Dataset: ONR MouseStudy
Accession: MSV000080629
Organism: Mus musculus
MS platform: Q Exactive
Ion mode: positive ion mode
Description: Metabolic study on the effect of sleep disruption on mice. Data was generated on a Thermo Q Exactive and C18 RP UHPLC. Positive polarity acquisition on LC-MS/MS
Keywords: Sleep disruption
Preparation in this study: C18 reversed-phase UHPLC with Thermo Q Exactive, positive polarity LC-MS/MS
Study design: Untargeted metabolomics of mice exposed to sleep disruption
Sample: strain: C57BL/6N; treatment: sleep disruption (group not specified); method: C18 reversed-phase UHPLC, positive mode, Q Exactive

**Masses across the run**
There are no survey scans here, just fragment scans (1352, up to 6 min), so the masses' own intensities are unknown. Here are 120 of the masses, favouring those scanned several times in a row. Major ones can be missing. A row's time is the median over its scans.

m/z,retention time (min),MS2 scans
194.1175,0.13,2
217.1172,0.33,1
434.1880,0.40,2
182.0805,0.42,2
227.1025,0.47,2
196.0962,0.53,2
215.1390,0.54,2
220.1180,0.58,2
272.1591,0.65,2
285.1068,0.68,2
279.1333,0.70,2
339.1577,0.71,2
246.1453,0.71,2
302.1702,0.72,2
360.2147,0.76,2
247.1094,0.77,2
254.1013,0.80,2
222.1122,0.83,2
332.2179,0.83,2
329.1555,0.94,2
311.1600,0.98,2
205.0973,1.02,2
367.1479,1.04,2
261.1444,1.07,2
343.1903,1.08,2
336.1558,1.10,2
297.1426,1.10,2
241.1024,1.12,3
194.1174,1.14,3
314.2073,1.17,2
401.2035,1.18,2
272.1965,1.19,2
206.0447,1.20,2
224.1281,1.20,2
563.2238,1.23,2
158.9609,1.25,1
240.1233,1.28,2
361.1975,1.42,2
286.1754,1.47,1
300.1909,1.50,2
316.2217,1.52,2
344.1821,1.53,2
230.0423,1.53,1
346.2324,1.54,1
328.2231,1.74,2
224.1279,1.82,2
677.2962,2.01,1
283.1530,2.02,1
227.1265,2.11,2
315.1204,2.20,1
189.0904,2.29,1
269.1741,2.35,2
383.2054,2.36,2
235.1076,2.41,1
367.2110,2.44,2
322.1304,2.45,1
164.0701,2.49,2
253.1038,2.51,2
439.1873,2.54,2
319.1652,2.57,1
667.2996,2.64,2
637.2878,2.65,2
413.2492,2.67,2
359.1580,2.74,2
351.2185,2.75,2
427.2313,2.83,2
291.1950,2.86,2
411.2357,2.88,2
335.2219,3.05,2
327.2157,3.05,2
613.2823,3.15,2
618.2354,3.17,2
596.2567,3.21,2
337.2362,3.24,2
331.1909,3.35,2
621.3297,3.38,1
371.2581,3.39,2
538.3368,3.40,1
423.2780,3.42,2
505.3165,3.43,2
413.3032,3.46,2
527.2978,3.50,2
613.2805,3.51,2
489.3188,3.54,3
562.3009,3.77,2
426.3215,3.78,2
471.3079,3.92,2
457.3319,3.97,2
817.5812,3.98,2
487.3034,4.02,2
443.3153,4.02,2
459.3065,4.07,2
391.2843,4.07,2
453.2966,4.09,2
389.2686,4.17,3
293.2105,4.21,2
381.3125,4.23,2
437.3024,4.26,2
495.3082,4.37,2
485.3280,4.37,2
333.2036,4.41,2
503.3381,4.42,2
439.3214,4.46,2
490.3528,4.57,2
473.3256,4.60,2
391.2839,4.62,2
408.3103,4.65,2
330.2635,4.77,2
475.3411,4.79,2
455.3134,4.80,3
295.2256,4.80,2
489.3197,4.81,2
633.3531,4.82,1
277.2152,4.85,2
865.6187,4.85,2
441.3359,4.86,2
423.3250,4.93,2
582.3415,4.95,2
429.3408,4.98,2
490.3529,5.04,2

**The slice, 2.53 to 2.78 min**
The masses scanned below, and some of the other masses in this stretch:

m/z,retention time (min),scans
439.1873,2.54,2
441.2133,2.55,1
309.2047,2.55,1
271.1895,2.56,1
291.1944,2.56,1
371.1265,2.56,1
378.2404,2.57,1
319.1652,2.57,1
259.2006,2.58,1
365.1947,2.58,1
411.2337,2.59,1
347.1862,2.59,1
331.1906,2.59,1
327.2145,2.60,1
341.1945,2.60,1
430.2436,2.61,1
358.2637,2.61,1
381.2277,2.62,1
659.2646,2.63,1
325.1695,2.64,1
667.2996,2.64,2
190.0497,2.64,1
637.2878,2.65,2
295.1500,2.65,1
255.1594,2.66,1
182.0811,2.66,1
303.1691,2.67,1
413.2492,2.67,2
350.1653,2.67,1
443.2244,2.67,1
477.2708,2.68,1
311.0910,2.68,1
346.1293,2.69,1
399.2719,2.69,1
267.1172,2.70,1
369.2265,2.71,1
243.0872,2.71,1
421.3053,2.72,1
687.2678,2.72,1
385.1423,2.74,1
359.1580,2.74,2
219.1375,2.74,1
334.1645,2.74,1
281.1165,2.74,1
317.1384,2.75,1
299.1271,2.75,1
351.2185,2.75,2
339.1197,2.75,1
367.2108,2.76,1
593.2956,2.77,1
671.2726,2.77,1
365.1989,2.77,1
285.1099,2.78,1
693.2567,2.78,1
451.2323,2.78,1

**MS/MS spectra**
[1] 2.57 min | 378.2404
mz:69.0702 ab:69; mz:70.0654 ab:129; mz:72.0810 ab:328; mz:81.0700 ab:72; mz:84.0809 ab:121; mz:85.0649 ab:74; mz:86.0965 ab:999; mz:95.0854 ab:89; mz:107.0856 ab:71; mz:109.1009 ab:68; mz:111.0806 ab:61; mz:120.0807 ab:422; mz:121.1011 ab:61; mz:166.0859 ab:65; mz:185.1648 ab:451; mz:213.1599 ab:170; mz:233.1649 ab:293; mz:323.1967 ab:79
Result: Likely formula C20H31N3O4 ([M+H]+, ion C20H32N3O4+).
Structure candidates for C20H31N3O4 [M+H]+, most likely first: 0.23 Ile-Phe-Val, CCC(C)C(N)C(=O)NC(Cc1ccccc1)C(=O)NC(C(=O)O)C(C)C; 0.05 Leu-Phe-Val, CC(C)CC(N)C(=O)NC(Cc1ccccc1)C(=O)NC(C(=O)O)C(C)C; 0.04 Leu-Val-Phe, CC(C)CC(N)C(=O)NC(C(=O)NC(Cc1ccccc1)C(=O)O)C(C)C; 0.68 none of these
Fragment ions: 69.0702 = C5H9+; 70.0654 = C4H8N+; 72.0810 = C4H10N+; 81.0700 = C6H9+; 84.0809 = C5H10N+; 85.0649 = C5H9O+; 86.0965 = C5H12N+; 95.0854 = C7H11+; 107.0856 = C8H11+; 109.1009 = C8H13+; 111.0806 = C7H11O+; 120.0807 = C8H10N+; 166.0859 = C9H12NO2+; 185.1648 = C10H21N2O+; 213.1599 = C11H21N2O2+; 233.1649 = C14H21N2O+; 323.1967 = C17H27N2O4+ (loss of C3H5N)

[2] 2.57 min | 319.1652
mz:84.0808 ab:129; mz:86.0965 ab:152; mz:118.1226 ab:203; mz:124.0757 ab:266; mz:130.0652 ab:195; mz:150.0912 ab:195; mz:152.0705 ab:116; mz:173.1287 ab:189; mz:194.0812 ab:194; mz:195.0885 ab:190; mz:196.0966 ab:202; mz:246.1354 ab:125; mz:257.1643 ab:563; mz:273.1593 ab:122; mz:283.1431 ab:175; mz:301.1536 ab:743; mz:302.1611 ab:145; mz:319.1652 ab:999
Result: Likely formula C17H22N2O4 ([M+H]+, ion C17H23N2O4+).
Fragment ions: 84.0808 = C5H10N+; 86.0965 = C5H12N+; 118.1226 = C6H16NO+; 124.0757 = C7H10NO+; 130.0652 = C9H8N+; 150.0912 = C9H12NO+; 152.0705 = C8H10NO2+; 173.1287 = C8H17N2O2+; 194.0812 = C10H12NO3+; 195.0885 = C10H13NO3+•; 196.0966 = C10H14NO3+; 246.1354 = C14H18N2O2+•; 257.1643 = C16H21N2O+ (loss of CH2O3); 273.1593 = C16H21N2O2+ (loss of CH2O2); 283.1431 = C17H19N2O2+ (loss of 2 H2O); 301.1536 = C17H21N2O3+ (loss of H2O); 302.1611 = C17H22N2O3+•; 319.1652 = precursor

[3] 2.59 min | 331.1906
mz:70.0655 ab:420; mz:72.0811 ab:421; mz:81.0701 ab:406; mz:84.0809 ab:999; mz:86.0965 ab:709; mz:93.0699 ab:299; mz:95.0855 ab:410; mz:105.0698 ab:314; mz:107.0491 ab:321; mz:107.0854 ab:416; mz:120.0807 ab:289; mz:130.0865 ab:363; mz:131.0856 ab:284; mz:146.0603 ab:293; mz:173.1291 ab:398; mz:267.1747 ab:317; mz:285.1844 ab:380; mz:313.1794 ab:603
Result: Precursor loses H2O to 313.1794, CH2O2 to 285.1844, CH2O2 + H2O to 267.1747. Small ions: 131.0856 C10H11+, 130.0865 C6H12NO2+, 120.0807 C8H10N+, 107.0854 C8H11+, 107.0491 C7H7O+, 105.0698 C8H9+, 95.0855 C7H11+, 93.0699 C7H9+, 86.0965 C5H12N+, 84.0809 C5H10N+, 81.0701 C6H9+, 72.0811 C4H10N+, 70.0655 C4H8N+. Commonly read as 120.0807 (phenylalanine immonium), 86.0965 (leucine or isoleucine immonium), 84.0809 (lysine or pipecolate immonium), though other structures fit. Formula: undetermined. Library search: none.

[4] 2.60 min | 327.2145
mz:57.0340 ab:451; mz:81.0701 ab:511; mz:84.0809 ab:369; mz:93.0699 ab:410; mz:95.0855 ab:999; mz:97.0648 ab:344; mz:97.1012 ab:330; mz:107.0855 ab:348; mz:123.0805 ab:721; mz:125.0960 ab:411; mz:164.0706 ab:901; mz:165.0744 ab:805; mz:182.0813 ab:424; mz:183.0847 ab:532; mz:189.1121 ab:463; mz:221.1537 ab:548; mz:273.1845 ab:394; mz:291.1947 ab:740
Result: Precursor loses 2 H2O to 291.1947. Small ions: 123.0805 C8H11O+, 107.0855 C8H11+, 97.1012 C7H13+, 97.0648 C6H9O+, 95.0855 C7H11+, 93.0699 C7H9+, 84.0809 C5H10N+, 81.0701 C6H9+, 57.0340 C3H5O+. Commonly read as 84.0809 (lysine or pipecolate immonium), though other structures fit. Formula: undetermined. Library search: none.

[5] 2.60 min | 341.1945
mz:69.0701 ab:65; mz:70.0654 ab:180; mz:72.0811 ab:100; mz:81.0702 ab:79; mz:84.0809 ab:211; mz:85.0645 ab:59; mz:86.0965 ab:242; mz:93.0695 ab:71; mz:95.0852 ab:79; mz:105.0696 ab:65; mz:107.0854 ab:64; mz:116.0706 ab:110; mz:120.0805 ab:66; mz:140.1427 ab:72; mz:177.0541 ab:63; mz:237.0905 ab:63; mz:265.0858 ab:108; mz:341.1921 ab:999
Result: Small ions: 140.1427 C9H18N+, 120.0805 C8H10N+, 116.0706 C5H10NO2+, 107.0854 C8H11+, 105.0696 C8H9+, 95.0852 C7H11+, 93.0695 C7H9+, 86.0965 C5H12N+, 84.0809 C5H10N+, 81.0702 C6H9+, 72.0811 C4H10N+, 70.0654 C4H8N+, 69.0701 C5H9+. Commonly read as 120.0805 (phenylalanine immonium), 86.0965 (leucine or isoleucine immonium), 84.0809 (lysine or pipecolate immonium), though other structures fit. Formula: undetermined. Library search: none.

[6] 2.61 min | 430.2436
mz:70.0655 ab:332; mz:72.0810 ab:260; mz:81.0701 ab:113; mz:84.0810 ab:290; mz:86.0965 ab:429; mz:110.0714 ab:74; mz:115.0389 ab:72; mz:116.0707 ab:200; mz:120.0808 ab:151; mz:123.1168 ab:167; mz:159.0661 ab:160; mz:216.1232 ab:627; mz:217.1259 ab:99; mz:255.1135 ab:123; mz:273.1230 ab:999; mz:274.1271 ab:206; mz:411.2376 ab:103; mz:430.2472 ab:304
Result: Composition C21H36NO8+; not identified further. This scan alone may not settle the call.
Fragment ions: 70.0655 = C4H8N+; 72.0810 = C4H10N+; 81.0701 = C6H9+; 84.0810 = C5H10N+; 86.0965 = C5H12N+; 115.0389 = C5H7O3+; 116.0707 = C5H10NO2+; 120.0808 = C8H10N+; 123.1168 = C9H15+; 216.1232 = C10H18NO4+; 430.2472 = precursor

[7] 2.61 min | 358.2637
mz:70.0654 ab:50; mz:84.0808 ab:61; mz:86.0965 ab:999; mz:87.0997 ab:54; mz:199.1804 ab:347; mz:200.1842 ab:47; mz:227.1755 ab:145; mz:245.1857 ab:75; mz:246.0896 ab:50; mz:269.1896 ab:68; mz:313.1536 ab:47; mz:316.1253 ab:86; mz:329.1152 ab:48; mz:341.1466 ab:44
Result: Small ions: 86.0965 C5H12N+, 84.0808 C5H10N+, 70.0654 C4H8N+. Commonly read as 86.0965 (leucine or isoleucine immonium), though other structures fit. Formula: undetermined. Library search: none.

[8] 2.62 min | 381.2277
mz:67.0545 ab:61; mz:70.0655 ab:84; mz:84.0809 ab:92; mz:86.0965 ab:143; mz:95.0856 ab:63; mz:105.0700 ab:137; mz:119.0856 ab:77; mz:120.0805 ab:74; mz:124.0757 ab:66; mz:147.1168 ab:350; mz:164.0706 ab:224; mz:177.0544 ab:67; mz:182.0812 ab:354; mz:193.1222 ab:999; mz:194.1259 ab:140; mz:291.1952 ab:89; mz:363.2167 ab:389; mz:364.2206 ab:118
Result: Precursor loses H2O to 363.2167. Small ions: 147.1168 C11H15+, 124.0757 C7H10NO+, 120.0805 C8H10N+, 119.0856 C9H11+, 105.0700 C8H9+, 95.0856 C7H11+, 86.0965 C5H12N+, 84.0809 C5H10N+, 70.0655 C4H8N+, 67.0545 C5H7+. Formula: undetermined. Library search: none.

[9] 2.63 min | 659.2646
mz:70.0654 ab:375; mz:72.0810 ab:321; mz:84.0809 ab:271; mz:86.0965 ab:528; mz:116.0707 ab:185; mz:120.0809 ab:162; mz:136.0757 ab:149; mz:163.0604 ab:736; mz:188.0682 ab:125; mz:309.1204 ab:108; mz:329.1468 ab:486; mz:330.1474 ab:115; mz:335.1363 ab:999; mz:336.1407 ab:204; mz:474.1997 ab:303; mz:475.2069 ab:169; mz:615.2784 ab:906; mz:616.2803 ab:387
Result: Small ions: 136.0757 C8H10NO+, 120.0809 C8H10N+, 116.0707 C5H10NO2+, 86.0965 C5H12N+, 84.0809 C5H10N+, 72.0810 C4H10N+, 70.0654 C4H8N+. Commonly read as 120.0809 (phenylalanine immonium), 86.0965 (leucine or isoleucine immonium), 84.0809 (lysine or pipecolate immonium), though other structures fit. Formula candidates: C29H43N2O15+ 0.11. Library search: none.

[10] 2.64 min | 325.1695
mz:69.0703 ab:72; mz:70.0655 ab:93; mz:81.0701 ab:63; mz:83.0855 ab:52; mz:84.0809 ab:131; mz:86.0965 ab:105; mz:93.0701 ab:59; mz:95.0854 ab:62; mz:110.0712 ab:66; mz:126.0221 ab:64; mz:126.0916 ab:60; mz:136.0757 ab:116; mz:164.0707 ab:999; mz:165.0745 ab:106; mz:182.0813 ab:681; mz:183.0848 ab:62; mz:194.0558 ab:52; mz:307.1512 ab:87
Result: Small ions: 136.0757 C8H10NO+, 126.0916 C7H12NO+, 110.0712 C5H8N3+, 95.0854 C7H11+, 93.0701 C7H9+, 86.0965 C5H12N+, 84.0809 C5H10N+, 83.0855 C6H11+, 81.0701 C6H9+, 70.0655 C4H8N+, 69.0703 C5H9+. Formula: undetermined. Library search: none.

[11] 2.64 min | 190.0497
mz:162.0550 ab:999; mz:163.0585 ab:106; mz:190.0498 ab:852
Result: [M+H]+ of C10H7NO3, probably Kynurenic acid, O=C(O)c1cc(=O)c2ccccc2[nH]1.
Structure candidates for C10H7NO3 [M+H]+, most likely first: 0.79 Kynurenic acid, O=C(O)c1cc(=O)c2ccccc2[nH]1; 0.05 8-hydroxy-2-quinolinecarboxylic acid, O=C(O)c1ccc2cccc(O)c2n1; 0.16 none of these
Fragment ions: 162.0550 = C9H8NO2+ (loss of CO); 190.0498 = precursor

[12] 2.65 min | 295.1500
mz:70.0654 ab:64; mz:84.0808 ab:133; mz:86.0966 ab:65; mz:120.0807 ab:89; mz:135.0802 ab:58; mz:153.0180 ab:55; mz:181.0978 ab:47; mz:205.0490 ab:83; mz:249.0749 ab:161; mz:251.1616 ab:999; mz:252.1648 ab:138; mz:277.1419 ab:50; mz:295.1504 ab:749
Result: Small ions: 86.0966 C5H12N+, 84.0808 C5H10N+, 70.0654 C4H8N+. Formula: undetermined. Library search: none.

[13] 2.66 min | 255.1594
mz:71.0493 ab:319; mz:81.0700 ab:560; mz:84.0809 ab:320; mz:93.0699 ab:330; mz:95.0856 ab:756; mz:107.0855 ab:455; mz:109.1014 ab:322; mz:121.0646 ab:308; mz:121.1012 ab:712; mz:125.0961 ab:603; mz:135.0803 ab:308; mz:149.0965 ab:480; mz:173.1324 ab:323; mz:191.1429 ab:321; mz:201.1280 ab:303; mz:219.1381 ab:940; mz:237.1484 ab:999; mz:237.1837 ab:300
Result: Precursor loses H2O to 237.1484, 2 H2O to 219.1381, CH2O2 + H2O to 191.1429, C6H10O4 to 109.1014. Small ions: 149.0965 C10H13O+, 125.0961 C8H13O+, 109.1014 C8H13+, 107.0855 C8H11+, 95.0856 C7H11+, 93.0699 C7H9+, 84.0809 C5H10N+, 81.0700 C6H9+, 71.0493 C4H7O+. Commonly read as 84.0809 (lysine or pipecolate immonium), though other structures fit. Formula: undetermined. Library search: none.

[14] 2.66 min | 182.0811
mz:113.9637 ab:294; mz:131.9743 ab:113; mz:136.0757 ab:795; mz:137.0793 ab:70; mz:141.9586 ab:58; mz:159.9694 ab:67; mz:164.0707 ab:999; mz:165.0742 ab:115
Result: Likely formula C9H11NO3 ([M+H]+, ion C9H12NO3+).
Fragment ions: 136.0757 = C8H10NO+ (loss of CH2O2); 164.0707 = C9H10NO2+ (loss of H2O)

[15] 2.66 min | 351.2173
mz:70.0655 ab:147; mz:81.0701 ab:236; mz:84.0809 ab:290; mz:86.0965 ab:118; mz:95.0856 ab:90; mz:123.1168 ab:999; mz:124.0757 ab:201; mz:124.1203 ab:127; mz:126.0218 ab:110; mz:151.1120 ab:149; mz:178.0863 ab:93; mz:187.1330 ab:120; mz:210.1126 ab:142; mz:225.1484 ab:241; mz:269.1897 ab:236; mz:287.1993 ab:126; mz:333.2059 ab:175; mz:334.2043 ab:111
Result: Precursor loses H2O to 333.2059. Formula candidates: C21H27N4O+ 0.54. If right, neutral C21H26N4O, [M+H]+. If C21H27N4O+: peaks explained: 333.2059 C21H25N4+, 269.1897 C19H25O+, 151.1120 C10H15O+, 124.0757 C7H10NO+, 123.1168 C9H15+, 95.0856 C7H11+, 86.0965 C5H12N+, 84.0809 C5H10N+, 81.0701 C6H9+, 70.0655 C4H8N+. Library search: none.

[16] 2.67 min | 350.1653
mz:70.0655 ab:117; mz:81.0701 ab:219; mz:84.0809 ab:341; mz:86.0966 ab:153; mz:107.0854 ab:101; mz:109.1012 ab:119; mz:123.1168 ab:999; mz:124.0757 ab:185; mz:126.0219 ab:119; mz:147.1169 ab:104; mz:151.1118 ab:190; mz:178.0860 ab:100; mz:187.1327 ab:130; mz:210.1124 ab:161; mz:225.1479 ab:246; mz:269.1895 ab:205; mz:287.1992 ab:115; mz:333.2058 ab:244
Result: Small ions: 147.1169 C11H15+, 124.0757 C7H10NO+, 123.1168 C9H15+, 109.1012 C8H13+, 107.0854 C8H11+, 86.0966 C5H12N+, 84.0809 C5H10N+, 81.0701 C6H9+, 70.0655 C4H8N+. Commonly read as 86.0966 (leucine or isoleucine immonium), 84.0809 (lysine or pipecolate immonium), though other structures fit. Formula: undetermined. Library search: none.

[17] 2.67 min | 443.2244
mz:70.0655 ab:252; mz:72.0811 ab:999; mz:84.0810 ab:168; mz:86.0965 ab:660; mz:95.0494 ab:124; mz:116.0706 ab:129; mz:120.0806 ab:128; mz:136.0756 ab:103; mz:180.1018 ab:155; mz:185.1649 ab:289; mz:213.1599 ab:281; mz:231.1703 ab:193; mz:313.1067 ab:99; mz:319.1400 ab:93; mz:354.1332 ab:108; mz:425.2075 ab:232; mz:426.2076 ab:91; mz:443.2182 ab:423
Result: Small ions: 136.0756 C8H10NO+, 120.0806 C8H10N+, 116.0706 C5H10NO2+, 95.0494 C6H7O+, 86.0965 C5H12N+, 84.0810 C5H10N+, 72.0811 C4H10N+, 70.0655 C4H8N+. Commonly read as 86.0965 (leucine or isoleucine immonium), 84.0810 (lysine or pipecolate immonium), 70.0655 (proline immonium), though other structures fit. Formula: undetermined. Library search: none.

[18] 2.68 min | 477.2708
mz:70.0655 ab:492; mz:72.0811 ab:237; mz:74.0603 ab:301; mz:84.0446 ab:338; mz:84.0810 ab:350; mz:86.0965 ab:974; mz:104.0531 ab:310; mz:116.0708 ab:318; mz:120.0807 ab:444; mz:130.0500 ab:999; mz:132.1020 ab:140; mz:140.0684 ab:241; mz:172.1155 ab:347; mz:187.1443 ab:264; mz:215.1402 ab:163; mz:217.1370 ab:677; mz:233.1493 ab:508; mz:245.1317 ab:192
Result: Tentatively CCC(C)C(NC(=O)C(N)CCSC)C(=O)NC(C(=O)NC(CC(C)C)C(=O)O)C(C)O or a related isomer (C21H40N4O6S, [M+H]+).
Fragment ions: 70.0655 = C4H8N+; 72.0811 = C4H10N+; 74.0603 = C3H8NO+; 84.0446 = C4H6NO+; 84.0810 = C5H10N+; 86.0965 = C5H12N+; 104.0531 = C4H10NS+; 116.0708 = C5H10NO2+; 120.0807 = C8H10N+; 130.0500 = C5H8NO3+; 132.1020 = C6H14NO2+; 140.0684 = C5H8N4O+•; 172.1155 = C9H18NS+; 187.1443 = C9H19N2O2+; 217.1370 = C10H21N2OS+; 233.1493 = C10H21N2O4+

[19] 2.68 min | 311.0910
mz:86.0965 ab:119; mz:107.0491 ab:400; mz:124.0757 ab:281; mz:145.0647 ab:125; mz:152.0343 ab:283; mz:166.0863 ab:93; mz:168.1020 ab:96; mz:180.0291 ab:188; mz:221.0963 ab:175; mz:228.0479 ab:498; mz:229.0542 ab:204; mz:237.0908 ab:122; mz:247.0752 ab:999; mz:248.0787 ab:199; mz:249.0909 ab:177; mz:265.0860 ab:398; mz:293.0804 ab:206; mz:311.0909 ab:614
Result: Precursor loses H2O to 293.0804, CH2O2 to 265.0860, CH2O2 + H2O to 247.0752, C2H2O3 to 237.0908. Small ions: 124.0757 C7H10NO+, 107.0491 C7H7O+, 86.0965 C5H12N+. Formula: undetermined. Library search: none.

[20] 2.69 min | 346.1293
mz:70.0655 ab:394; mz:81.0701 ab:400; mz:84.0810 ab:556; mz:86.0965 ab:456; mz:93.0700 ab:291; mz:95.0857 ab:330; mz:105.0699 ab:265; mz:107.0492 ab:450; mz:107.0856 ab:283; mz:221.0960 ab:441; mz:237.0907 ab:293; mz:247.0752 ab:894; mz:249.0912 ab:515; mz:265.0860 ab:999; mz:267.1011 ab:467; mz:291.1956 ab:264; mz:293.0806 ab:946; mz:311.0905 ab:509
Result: Small ions: 107.0856 C8H11+, 107.0492 C7H7O+, 105.0699 C8H9+, 95.0857 C7H11+, 93.0700 C7H9+, 86.0965 C5H12N+, 84.0810 C5H10N+, 81.0701 C6H9+, 70.0655 C4H8N+. Commonly read as 86.0965 (leucine or isoleucine immonium), 84.0810 (lysine or pipecolate immonium), 70.0655 (proline immonium), though other structures fit. Formula candidates: C18H20NO6+ 0.41. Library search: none.

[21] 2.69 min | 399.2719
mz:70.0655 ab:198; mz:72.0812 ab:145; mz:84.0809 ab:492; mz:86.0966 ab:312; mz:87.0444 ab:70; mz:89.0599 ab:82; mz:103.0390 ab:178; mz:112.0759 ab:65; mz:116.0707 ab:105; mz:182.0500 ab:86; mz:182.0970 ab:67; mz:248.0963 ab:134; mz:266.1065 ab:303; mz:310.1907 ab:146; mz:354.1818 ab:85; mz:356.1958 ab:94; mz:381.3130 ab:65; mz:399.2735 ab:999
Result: Small ions: 116.0707 C5H10NO2+, 112.0759 C6H10NO+, 103.0390 C4H7O3+, 89.0599 C4H9O2+, 87.0444 C4H7O2+, 86.0966 C5H12N+, 84.0809 C5H10N+, 72.0812 C4H10N+, 70.0655 C4H8N+. Commonly read as 89.0599 (polyethylene glycol unit), 86.0966 (leucine or isoleucine immonium), 84.0809 (lysine or pipecolate immonium), though other structures fit. Formula: undetermined. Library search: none.

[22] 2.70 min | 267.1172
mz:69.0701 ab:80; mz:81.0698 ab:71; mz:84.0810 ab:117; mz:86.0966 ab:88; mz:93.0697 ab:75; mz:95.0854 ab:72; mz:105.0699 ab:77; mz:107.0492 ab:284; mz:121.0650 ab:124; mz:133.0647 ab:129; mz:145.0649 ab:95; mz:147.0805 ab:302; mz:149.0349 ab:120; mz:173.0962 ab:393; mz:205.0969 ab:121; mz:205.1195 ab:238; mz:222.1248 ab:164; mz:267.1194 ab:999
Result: Small ions: 121.0650 C8H9O+, 107.0492 C7H7O+, 105.0699 C8H9+, 95.0854 C7H11+, 93.0697 C7H9+, 86.0966 C5H12N+, 84.0810 C5H10N+, 81.0698 C6H9+, 69.0701 C5H9+. Commonly read as 86.0966 (leucine or isoleucine immonium), 84.0810 (lysine or pipecolate immonium), though other structures fit. Formula: undetermined. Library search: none.

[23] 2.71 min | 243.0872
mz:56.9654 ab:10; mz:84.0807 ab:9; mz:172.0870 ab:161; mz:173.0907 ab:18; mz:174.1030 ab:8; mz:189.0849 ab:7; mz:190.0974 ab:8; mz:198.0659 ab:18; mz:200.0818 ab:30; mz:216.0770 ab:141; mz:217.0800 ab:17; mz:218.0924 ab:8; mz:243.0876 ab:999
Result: C12H10N4O2, seen as [M+H]+. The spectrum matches lumichrome, Cc1cc2nc3[nH]c(=O)[nH]c(=O)c3nc2cc1C (MSI level 2). Stereochemistry is not determined.
Fragment ions: 172.0870 = C10H10N3+ (loss of C2HNO2); 198.0659 = C11H8N3O+ (loss of CH3NO); 200.0818 = C11H10N3O+ (loss of HNCO); 216.0770 = C11H10N3O2+ (loss of HCN); 243.0876 = precursor

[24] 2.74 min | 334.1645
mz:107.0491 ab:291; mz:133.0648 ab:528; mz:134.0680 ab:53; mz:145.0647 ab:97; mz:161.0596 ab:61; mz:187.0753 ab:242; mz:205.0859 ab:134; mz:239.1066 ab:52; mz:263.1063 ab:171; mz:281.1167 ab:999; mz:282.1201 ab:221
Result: Likely formula C18H20O5 ([M+NH4]+, ion C18H24NO5+).
Fragment ions: 107.0491 = C7H7O+; 133.0648 = C9H9O+; 145.0647 = C10H9O+; 161.0596 = C10H9O2+; 187.0753 = C12H11O2+; 205.0859 = C12H13O3+; 239.1066 = C16H15O2+; 263.1063 = C18H15O2+; 281.1167 = C18H17O3+ (loss of 2 H2O + NH3)

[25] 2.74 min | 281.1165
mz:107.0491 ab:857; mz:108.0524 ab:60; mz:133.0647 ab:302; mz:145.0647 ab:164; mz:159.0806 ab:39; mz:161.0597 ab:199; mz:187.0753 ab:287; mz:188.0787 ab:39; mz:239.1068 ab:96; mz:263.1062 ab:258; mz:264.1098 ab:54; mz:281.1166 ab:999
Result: Appears at about the same time as scan 24, and the two masses fit one molecule, C18H20O5, as [M+NH4]+ there and [M+H-2H2O]+ here. The ion is then C18H17O3+.
Fragment ions: 107.0491 = C7H7O+; 133.0647 = C9H9O+; 145.0647 = C10H9O+; 159.0806 = C11H11O+; 161.0597 = C10H9O2+; 187.0753 = C12H11O2+ (loss of C6H6O); 239.1068 = C16H15O2+ (loss of C2H2O); 263.1062 = C18H15O2+ (loss of H2O); 281.1166 = precursor

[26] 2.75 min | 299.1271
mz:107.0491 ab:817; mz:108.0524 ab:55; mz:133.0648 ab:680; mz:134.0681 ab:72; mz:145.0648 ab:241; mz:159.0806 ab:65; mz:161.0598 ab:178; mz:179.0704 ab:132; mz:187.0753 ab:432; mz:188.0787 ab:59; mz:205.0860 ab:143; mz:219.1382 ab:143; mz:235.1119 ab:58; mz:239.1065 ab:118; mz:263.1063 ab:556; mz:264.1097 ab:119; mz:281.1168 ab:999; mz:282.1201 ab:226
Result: Appears at about the same time as scan 24, and together they fit one molecule, C18H20O5, as [M+NH4]+ there and [M+H-H2O]+ here. Going by this scan only: Tentative: Enterolactone (C18H18O4, [M+H]+), Oc1cccc(CC2C(=O)OCC2Cc2cccc(O)c2)c1, or a close isomer.
Fragment ions: 107.0491 = C7H7O+; 133.0648 = C9H9O+; 145.0648 = C10H9O+; 159.0806 = C11H11O+; 161.0598 = C10H9O2+; 179.0704 = C10H11O3+; 187.0753 = C12H11O2+; 205.0860 = C12H13O3+ (loss of C6H6O); 235.1119 = C17H15O+ (loss of CH2O2 + H2O); 239.1065 = C16H15O2+ (loss of C2H4O2); 263.1063 = C18H15O2+ (loss of 2 H2O); 281.1168 = C18H17O3+ (loss of H2O)

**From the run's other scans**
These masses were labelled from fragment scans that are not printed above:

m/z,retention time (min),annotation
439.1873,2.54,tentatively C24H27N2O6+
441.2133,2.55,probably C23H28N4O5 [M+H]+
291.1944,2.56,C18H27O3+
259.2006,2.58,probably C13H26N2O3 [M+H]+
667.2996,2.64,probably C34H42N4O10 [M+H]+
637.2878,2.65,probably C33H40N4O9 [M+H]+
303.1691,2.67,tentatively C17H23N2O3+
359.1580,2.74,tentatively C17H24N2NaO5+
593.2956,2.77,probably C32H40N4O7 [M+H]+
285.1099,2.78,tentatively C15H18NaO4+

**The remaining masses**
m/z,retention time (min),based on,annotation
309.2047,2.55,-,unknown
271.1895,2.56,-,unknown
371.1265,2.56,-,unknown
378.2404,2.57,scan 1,probably C20H31N3O4 [M+H]+
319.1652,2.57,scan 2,probably C17H22N2O4 [M+H]+
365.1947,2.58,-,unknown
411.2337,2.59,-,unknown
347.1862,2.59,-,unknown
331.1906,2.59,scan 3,unknown
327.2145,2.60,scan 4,unknown
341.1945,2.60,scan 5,unknown
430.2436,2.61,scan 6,probably C21H36NO8+
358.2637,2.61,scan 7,unknown
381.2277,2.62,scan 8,unknown
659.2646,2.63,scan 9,unknown
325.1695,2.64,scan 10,unknown
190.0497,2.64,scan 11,"likely Kynurenic acid, C10H7NO3 [M+H]+"
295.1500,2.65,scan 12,unknown
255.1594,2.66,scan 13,unknown
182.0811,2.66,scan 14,probably C9H11NO3 [M+H]+
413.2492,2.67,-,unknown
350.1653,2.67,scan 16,unknown
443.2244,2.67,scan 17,unknown
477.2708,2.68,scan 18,"tentatively CCC(C)C(NC(=O)C(N)CCSC)C(=O)NC(C(=O)NC(CC(C)C)C(=O)O)C(C)O or an isomer, C21H40N4O6S [M+H]+"
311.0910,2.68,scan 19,unknown
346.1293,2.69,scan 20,unknown
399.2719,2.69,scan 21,unknown
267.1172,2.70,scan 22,unknown
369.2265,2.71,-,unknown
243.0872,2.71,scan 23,"putatively lumichrome, C12H10N4O2 [M+H]+"
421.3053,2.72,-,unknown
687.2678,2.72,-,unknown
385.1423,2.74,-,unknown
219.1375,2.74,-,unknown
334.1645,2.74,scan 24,probably C18H20O5 [M+NH4]+
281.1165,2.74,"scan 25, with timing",probably [M+H-H2O]+ of the molecule that gives 299.1271 (tentatively Enterolactone or an isomer)
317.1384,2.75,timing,probably [M+H]+ of the molecule that gives 334.1645 (C18H20O5)
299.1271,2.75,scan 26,"tentatively Enterolactone or an isomer, C18H18O4 [M+H]+"
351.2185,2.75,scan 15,unknown
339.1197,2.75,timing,probably [M+Na]+ of the molecule that gives 334.1645 (C18H20O5)
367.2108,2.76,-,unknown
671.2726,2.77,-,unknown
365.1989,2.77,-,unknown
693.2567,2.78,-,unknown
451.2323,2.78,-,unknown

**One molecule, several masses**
- At 2.74 min, 3 masses probably come from one molecule, C18H20O5: 334.1645 [M+NH4]+, 317.1384 [M+H]+ and 339.1197 [M+Na]+.
- At 2.75 min, 2 masses probably come from one molecule, tentatively Enterolactone or an isomer (C18H18O4): 299.1271 [M+H]+ and 281.1165 [M+H-H2O]+.